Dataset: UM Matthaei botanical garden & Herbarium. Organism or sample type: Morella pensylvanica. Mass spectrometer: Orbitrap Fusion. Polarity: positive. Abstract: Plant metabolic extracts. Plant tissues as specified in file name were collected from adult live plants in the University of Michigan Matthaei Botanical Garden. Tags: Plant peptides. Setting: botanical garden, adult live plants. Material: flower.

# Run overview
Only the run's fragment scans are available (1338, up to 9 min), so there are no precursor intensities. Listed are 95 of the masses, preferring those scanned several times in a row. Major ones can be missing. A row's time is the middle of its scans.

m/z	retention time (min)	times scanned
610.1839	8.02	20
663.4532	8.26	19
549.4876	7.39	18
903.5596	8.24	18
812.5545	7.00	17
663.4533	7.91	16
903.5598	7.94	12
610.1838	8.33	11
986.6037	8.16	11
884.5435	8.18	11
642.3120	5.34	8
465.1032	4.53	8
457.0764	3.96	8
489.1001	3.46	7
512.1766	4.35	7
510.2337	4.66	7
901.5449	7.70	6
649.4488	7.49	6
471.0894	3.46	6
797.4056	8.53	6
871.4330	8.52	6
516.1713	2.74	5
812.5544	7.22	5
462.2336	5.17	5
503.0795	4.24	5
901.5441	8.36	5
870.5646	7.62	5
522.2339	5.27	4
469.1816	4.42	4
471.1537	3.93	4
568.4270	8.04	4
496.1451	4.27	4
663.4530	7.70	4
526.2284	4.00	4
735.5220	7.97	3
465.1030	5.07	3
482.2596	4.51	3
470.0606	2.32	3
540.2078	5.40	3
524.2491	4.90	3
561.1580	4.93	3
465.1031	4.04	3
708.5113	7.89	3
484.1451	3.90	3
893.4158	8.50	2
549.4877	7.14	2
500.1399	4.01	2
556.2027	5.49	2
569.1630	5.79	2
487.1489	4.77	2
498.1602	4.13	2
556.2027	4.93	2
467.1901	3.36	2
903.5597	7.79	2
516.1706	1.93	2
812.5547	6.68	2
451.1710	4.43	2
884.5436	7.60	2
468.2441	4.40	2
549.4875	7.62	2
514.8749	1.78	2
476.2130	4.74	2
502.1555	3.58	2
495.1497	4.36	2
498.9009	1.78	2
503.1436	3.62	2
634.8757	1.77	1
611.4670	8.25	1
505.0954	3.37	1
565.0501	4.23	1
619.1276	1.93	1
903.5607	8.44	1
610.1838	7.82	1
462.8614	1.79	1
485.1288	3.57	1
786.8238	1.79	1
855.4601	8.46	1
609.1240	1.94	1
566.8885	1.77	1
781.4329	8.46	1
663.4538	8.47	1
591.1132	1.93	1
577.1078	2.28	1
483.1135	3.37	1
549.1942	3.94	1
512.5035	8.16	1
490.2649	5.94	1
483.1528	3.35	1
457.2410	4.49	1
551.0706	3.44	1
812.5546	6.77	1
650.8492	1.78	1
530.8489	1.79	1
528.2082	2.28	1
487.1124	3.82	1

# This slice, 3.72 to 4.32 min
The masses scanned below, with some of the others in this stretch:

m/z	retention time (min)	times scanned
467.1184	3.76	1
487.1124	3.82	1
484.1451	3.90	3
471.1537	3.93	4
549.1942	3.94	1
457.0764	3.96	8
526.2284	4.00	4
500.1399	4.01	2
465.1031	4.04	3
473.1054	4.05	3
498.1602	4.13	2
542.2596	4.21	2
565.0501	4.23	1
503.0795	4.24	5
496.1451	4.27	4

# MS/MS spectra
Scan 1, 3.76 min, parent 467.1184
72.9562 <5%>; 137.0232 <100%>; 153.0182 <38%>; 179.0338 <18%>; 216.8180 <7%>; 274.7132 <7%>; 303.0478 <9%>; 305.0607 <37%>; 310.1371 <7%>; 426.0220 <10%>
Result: Likely formula C21H22O12 ([M+H]+, ion C21H23O12+). A better scan would help confirm this.
Peaks:
137.0232 = C7H5O3+
153.0182 = C7H5O4+
179.0338 = C9H7O4+

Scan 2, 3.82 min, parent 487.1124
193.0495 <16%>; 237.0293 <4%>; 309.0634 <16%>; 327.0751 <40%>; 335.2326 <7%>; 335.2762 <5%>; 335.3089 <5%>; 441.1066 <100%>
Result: Likely metal adduct ion.

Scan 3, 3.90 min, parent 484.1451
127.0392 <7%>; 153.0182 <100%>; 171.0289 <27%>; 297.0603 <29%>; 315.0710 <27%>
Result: Likely formula C21H22O12 ([M+NH4]+, ion C21H26NO12+).
Peaks:
127.0392 = C6H7O3+
153.0182 = C7H5O4+
171.0289 = C7H7O5+
297.0603 = C13H13O8+
315.0710 = C13H15O9+

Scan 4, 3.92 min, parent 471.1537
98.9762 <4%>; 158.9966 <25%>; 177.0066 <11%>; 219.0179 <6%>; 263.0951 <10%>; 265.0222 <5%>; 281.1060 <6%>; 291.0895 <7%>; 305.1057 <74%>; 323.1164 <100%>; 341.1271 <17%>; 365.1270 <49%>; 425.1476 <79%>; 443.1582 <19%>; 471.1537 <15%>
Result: Mass differences fit CO to 443.1582, CH2O2 to 425.1476.

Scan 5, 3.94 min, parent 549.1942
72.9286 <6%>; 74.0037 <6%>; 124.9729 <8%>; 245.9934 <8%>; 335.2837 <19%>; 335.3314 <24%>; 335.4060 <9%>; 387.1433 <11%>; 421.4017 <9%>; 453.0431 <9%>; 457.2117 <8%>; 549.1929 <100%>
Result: Ion formula probably C25H34NaO12+.

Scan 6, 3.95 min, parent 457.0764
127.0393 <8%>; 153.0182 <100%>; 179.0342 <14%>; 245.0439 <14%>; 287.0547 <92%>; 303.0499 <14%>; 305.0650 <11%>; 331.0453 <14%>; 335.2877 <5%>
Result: Likely formula C22H16O11 ([M+H]+, ion C22H17O11+).
Peaks:
127.0393 = C6H7O3+
153.0182 = C7H5O4+
179.0342 = C9H7O4+
245.0439 = C13H9O5+
287.0547 = C15H11O6+
303.0499 = C15H11O7+
305.0650 = C15H13O7+
331.0453 = C16H11O8+

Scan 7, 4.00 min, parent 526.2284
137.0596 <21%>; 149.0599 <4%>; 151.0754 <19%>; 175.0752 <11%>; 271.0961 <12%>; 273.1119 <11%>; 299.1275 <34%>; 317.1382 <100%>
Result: [M+NH4]+ of C25H32O11; a weak lead is 4,7'-Epoxy-3'-methoxy-4',5,9,9'-lignanetetrol 9'-glucoside, COc1cc(C2Oc3c(O)cc(CCCO)cc3C2COC2OC(CO)C(O)C(O)C2O)ccc1O or something close to it.
Possible structures for C25H32O11 [M+NH4]+ (probability):
4,7'-Epoxy-3'-methoxy-4',5,9,9'-lignanetetrol 9'-glucoside, COc1cc(C2Oc3c(O)cc(CCCO)cc3C2COC2OC(CO)C(O)C(O)C2O)ccc1O 28%
Massonianoside D, COc1cc(C2Oc3c(O)cc(CCCO)cc3C2CO)ccc1OC1OC(CO)C(O)C(O)C1O 4%
not listed 68%
Peaks:
137.0596 = C8H9O2+
149.0599 = C9H9O2+
151.0754 = C9H11O2+
175.0752 = C11H11O2+
271.0961 = C16H15O4+
273.1119 = C16H17O4+
299.1275 = C18H19O4+
317.1382 = C18H21O5+

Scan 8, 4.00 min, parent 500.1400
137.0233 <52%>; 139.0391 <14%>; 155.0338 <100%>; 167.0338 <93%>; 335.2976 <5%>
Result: Likely formula C21H22O13 ([M+NH4]+, ion C21H26NO13+).
Possible structures for C21H22O13 [M+NH4]+ (probability):
O=C(O)Cc1c(O)cc(OC2OC(CO)C(O)C(O)C2O)cc1OC(=O)c1ccc(O)c(O)c1 15%
O=C(O)Cc1c(O)cc(O)cc1OC1OC(COC(=O)c2ccc(O)c(O)c2)C(O)C(O)C1O (in silico) 4%
not listed 81%
Peaks:
137.0233 = C7H5O3+
139.0391 = C7H7O3+
155.0338 = C7H7O4+
167.0338 = C8H7O4+

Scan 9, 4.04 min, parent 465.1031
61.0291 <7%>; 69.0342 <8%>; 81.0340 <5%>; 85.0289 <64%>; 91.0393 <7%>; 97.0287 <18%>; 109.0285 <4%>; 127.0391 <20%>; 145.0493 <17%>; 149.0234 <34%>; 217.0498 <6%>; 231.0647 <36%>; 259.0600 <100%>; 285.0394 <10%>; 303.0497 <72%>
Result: The ion is C21H21O12+.
Peaks:
61.0291 = C2H5O2+
69.0342 = C4H5O+
81.0340 = C5H5O+
85.0289 = C4H5O2+
91.0393 = C3H7O3+
97.0287 = C5H5O2+
109.0285 = C6H5O2+
127.0391 = C6H7O3+
145.0493 = C6H9O4+
149.0234 = C8H5O3+
217.0498 = C12H9O4+
231.0647 = C13H11O4+
259.0600 = C14H11O5+
285.0394 = C15H9O6+
303.0497 = C15H11O7+

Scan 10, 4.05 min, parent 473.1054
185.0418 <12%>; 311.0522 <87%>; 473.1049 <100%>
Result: The ion is C21H22NaO11+.
Peaks:
185.0418 = C6H10NaO5+
311.0522 = C15H12NaO6+
473.1049 = C21H22NaO11+ precursor

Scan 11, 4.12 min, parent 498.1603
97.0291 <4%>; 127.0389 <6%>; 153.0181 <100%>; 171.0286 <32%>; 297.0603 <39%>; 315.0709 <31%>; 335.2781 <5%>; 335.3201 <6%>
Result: Likely formula C22H24O12 ([M+NH4]+, ion C22H28NO12+).
Peaks:
97.0291 = C5H5O2+
127.0389 = C6H7O3+
153.0181 = C7H5O4+
171.0286 = C7H7O5+
297.0603 = C13H13O8+
315.0709 = C13H15O9+

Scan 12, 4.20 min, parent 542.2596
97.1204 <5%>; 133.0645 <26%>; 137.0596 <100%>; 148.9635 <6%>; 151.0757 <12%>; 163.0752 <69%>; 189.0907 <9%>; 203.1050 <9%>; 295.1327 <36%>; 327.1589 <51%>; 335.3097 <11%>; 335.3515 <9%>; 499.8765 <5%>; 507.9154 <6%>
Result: [M+NH4]+ of C26H36O11; a weak lead is Secoisolariciresinol monoglucoside, COc1cc(CC(CO)C(COC2OC(CO)C(O)C(O)C2O)Cc2ccc(O)c(OC)c2)ccc1O or something close to it. Likely class: Lignan glycosides.
Peaks:
133.0645 = C9H9O+
137.0596 = C8H9O2+
151.0757 = C9H11O2+
163.0752 = C10H11O2+
189.0907 = C12H13O2+
295.1327 = C19H19O3+

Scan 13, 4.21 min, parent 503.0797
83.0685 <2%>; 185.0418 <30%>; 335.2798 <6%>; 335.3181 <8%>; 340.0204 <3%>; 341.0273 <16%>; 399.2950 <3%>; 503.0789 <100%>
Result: [M+Na]+ of C21H20O13; a weak lead is Myricetin-3-O-galactoside, O=c1c(OC2OC(CO)C(O)C(O)C2O)c(-c2cc(O)c(O)c(O)c2)oc2cc(O)cc(O)c12 or something close to it.
Possible structures for C21H20O13 [M+Na]+ (probability):
Myricetin-3-O-galactoside, O=c1c(OC2OC(CO)C(O)C(O)C2O)c(-c2cc(O)c(O)c(O)c2)oc2cc(O)cc(O)c12 19%
Gossypin, O=c1c(O)c(-c2ccc(O)c(O)c2)oc2c(OC3OC(CO)C(O)C(O)C3O)c(O)cc(O)c12 13%
not listed 68%
Peaks:
185.0418 = C6H10NaO5+
340.0204 = C15H9NaO8+•
341.0273 = C15H10NaO8+
503.0789 = C21H20NaO13+ precursor

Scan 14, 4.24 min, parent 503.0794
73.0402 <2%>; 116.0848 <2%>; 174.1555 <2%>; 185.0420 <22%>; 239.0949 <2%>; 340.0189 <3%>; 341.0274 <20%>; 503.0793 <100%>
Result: [M+Na]+ of C21H20O13; a weak lead is Myricetin-3-O-galactoside, O=c1c(OC2OC(CO)C(O)C(O)C2O)c(-c2cc(O)c(O)c(O)c2)oc2cc(O)cc(O)c12 or something close to it.
Peaks:
185.0420 = C6H10NaO5+
340.0189 = C15H9NaO8+•
341.0274 = C15H10NaO8+
503.0793 = C21H20NaO13+ precursor

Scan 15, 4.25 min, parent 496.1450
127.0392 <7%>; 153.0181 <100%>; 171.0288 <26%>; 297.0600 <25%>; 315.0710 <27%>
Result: [M+NH4]+ of C22H22O12; a weak lead is O=C(O)C=Cc1ccc(OC2OC(COC(=O)c3cc(O)c(O)c(O)c3)C(O)C(O)C2O)cc1 or something close to it.
Possible structures for C22H22O12 [M+NH4]+ (probability):
O=C(O)C=Cc1ccc(OC2OC(COC(=O)c3cc(O)c(O)c(O)c3)C(O)C(O)C2O)cc1 34%
not listed 66%
Peaks:
127.0392 = C6H7O3+
153.0181 = C7H5O4+
171.0288 = C7H7O5+
297.0600 = C13H13O8+
315.0710 = C13H15O9+

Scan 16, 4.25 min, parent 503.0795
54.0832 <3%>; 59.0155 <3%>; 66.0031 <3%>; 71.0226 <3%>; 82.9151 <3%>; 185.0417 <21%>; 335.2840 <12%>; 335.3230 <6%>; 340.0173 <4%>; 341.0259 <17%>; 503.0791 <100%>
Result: Likely formula C21H20O13 ([M+Na]+, ion C21H20NaO13+). A better scan would help confirm this.
Possible structures for C21H20O13 [M+Na]+ (probability):
Myricetin-3-O-galactoside, O=c1c(OC2OC(CO)C(O)C(O)C2O)c(-c2cc(O)c(O)c(O)c2)oc2cc(O)cc(O)c12 21%
not listed 79%
Peaks:
185.0417 = C6H10NaO5+
341.0259 = C15H10NaO8+
503.0791 = C21H20NaO13+ precursor

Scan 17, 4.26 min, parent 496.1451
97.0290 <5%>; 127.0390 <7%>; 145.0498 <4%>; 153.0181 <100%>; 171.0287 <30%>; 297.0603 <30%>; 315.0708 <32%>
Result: [M+NH4]+ of C22H22O12; a weak lead is O=C(O)C=Cc1ccc(OC2OC(COC(=O)c3cc(O)c(O)c(O)c3)C(O)C(O)C2O)cc1 or something close to it.
Possible structures for C22H22O12 [M+NH4]+ (probability):
O=C(O)C=Cc1ccc(OC2OC(COC(=O)c3cc(O)c(O)c(O)c3)C(O)C(O)C2O)cc1 34%
not listed 66%
Peaks:
97.0290 = C5H5O2+
127.0390 = C6H7O3+
145.0498 = C6H9O4+
153.0181 = C7H5O4+
171.0287 = C7H7O5+
297.0603 = C13H13O8+
315.0708 = C13H15O9+

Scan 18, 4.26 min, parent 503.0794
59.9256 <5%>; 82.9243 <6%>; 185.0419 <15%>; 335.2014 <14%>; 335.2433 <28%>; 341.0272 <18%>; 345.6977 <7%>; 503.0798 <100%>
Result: Likely formula C21H20O13 ([M+Na]+, ion C21H20NaO13+).

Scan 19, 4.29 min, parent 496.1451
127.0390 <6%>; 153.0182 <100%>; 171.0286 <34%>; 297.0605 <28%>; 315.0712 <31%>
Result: [M+NH4]+ of C22H22O12; a weak lead is O=C(O)C=Cc1ccc(OC2OC(COC(=O)c3cc(O)c(O)c(O)c3)C(O)C(O)C2O)cc1 or something close to it.
Possible structures for C22H22O12 [M+NH4]+ (probability):
O=C(O)C=Cc1ccc(OC2OC(COC(=O)c3cc(O)c(O)c(O)c3)C(O)C(O)C2O)cc1 34%
not listed 66%
Peaks:
127.0390 = C6H7O3+
153.0182 = C7H5O4+
171.0286 = C7H7O5+
297.0605 = C13H13O8+
315.0712 = C13H15O9+

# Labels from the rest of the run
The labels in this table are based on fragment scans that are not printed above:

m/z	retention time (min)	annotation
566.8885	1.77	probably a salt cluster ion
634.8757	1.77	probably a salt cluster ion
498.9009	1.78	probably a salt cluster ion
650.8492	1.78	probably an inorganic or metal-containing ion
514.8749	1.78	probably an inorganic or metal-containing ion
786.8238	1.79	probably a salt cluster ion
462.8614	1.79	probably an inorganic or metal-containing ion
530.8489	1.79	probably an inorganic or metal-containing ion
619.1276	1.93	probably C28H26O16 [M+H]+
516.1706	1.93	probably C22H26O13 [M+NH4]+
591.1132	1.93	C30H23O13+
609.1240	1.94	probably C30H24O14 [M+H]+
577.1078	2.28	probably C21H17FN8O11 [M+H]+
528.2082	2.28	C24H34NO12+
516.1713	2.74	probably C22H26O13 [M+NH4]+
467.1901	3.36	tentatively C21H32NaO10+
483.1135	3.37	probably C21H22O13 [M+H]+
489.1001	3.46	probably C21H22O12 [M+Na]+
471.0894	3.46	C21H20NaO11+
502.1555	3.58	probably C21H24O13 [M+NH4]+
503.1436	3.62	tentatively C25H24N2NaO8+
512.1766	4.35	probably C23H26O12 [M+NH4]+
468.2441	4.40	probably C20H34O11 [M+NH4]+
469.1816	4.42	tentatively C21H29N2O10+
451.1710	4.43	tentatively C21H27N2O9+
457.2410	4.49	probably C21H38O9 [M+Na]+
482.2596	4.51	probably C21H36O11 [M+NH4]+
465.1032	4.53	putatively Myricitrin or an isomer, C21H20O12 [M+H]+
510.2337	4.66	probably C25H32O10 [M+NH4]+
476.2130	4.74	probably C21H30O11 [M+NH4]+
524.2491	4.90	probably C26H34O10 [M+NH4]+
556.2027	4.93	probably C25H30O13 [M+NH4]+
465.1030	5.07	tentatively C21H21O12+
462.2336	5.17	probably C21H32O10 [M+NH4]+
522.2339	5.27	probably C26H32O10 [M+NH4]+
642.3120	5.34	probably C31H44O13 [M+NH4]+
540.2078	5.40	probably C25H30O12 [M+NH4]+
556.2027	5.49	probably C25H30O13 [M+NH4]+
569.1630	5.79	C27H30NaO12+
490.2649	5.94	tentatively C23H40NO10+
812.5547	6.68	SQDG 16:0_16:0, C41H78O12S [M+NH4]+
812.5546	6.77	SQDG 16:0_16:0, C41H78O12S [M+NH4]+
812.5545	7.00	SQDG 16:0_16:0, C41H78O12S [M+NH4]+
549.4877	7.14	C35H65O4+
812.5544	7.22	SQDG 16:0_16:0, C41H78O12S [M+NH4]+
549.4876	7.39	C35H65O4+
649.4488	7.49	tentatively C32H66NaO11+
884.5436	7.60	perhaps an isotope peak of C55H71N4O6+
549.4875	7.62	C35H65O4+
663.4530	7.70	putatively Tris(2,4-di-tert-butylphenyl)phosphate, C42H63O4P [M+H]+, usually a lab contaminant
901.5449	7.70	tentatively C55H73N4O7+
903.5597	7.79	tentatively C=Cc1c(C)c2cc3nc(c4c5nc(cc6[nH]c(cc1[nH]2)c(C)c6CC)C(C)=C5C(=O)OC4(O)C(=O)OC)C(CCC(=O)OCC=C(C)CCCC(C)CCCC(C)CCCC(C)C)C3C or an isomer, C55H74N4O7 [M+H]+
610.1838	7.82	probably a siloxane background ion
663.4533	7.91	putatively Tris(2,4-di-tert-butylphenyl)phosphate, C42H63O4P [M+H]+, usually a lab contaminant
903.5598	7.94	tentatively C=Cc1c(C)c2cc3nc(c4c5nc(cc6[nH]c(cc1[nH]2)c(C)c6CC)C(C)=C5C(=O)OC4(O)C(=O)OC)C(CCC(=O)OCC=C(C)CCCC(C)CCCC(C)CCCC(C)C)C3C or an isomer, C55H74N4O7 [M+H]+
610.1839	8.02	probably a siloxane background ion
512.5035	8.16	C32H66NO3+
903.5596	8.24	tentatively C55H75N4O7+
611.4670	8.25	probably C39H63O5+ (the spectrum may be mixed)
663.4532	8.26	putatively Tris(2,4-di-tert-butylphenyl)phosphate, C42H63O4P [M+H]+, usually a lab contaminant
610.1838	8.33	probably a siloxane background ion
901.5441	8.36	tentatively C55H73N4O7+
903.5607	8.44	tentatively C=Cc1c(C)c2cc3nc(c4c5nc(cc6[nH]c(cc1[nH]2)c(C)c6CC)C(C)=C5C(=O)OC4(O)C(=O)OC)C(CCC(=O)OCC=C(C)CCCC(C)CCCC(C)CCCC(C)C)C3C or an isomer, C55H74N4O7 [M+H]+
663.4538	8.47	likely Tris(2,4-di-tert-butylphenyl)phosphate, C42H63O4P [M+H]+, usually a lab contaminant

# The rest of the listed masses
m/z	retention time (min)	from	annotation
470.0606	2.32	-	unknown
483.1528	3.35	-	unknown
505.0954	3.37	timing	probably [M+Na]+ of the molecule that gives 483.1135 (C21H22O13)
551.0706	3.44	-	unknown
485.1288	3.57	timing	probably [M+H]+ of the molecule that gives 502.1555 (C21H24O13)
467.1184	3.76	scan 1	probably C21H22O12 [M+H]+
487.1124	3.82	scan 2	probably a metal adduct ion
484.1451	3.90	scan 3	probably C21H22O12 [M+NH4]+
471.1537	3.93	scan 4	unknown
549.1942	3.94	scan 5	tentatively C25H34NaO12+
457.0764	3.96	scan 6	probably C22H16O11 [M+H]+
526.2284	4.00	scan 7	tentatively 4,7'-Epoxy-3'-methoxy-4',5,9,9'-lignanetetrol 9'-glucoside or an isomer, C25H32O11 [M+NH4]+
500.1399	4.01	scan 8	probably C21H22O13 [M+NH4]+
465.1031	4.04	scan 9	C21H21O12+
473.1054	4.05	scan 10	C21H22NaO11+
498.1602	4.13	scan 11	probably C22H24O12 [M+NH4]+
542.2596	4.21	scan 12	tentatively Secoisolariciresinol monoglucoside or an isomer, C26H36O11 [M+NH4]+
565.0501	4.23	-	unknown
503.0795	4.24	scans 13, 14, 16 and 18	tentatively Myricetin-3-O-galactoside or an isomer, C21H20O13 [M+Na]+
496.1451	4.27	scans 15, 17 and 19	tentatively O=C(O)C=Cc1ccc(OC2OC(COC(=O)c3cc(O)c(O)c(O)c3)C(O)C(O)C2O)cc1 or an isomer, C22H22O12 [M+NH4]+
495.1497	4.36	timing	probably [M+H]+ of the molecule that gives 512.1766 (C23H26O12)
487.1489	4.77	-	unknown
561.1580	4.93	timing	probably [M+Na]+ of the molecule that gives 556.2027 (C25H30O13)
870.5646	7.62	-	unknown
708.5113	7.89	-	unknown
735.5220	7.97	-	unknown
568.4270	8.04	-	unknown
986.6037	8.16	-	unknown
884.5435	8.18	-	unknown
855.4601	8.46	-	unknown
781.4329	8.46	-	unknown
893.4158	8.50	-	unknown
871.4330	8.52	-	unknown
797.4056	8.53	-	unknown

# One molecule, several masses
- At 3.37 min, 2 masses probably come from one molecule, C21H22O13: 483.1135 [M+H]+ and 505.0954 [M+Na]+.
- At 3.58 min, 2 masses probably come from one molecule, C21H24O13: 502.1555 [M+NH4]+ and 485.1288 [M+H]+.
- At 4.35 min, 2 masses probably come from one molecule, C23H26O12: 512.1766 [M+NH4]+ and 495.1497 [M+H]+.
- At 4.93 min, 2 masses probably come from one molecule, C25H30O13: 556.2027 [M+NH4]+ and 561.1580 [M+Na]+.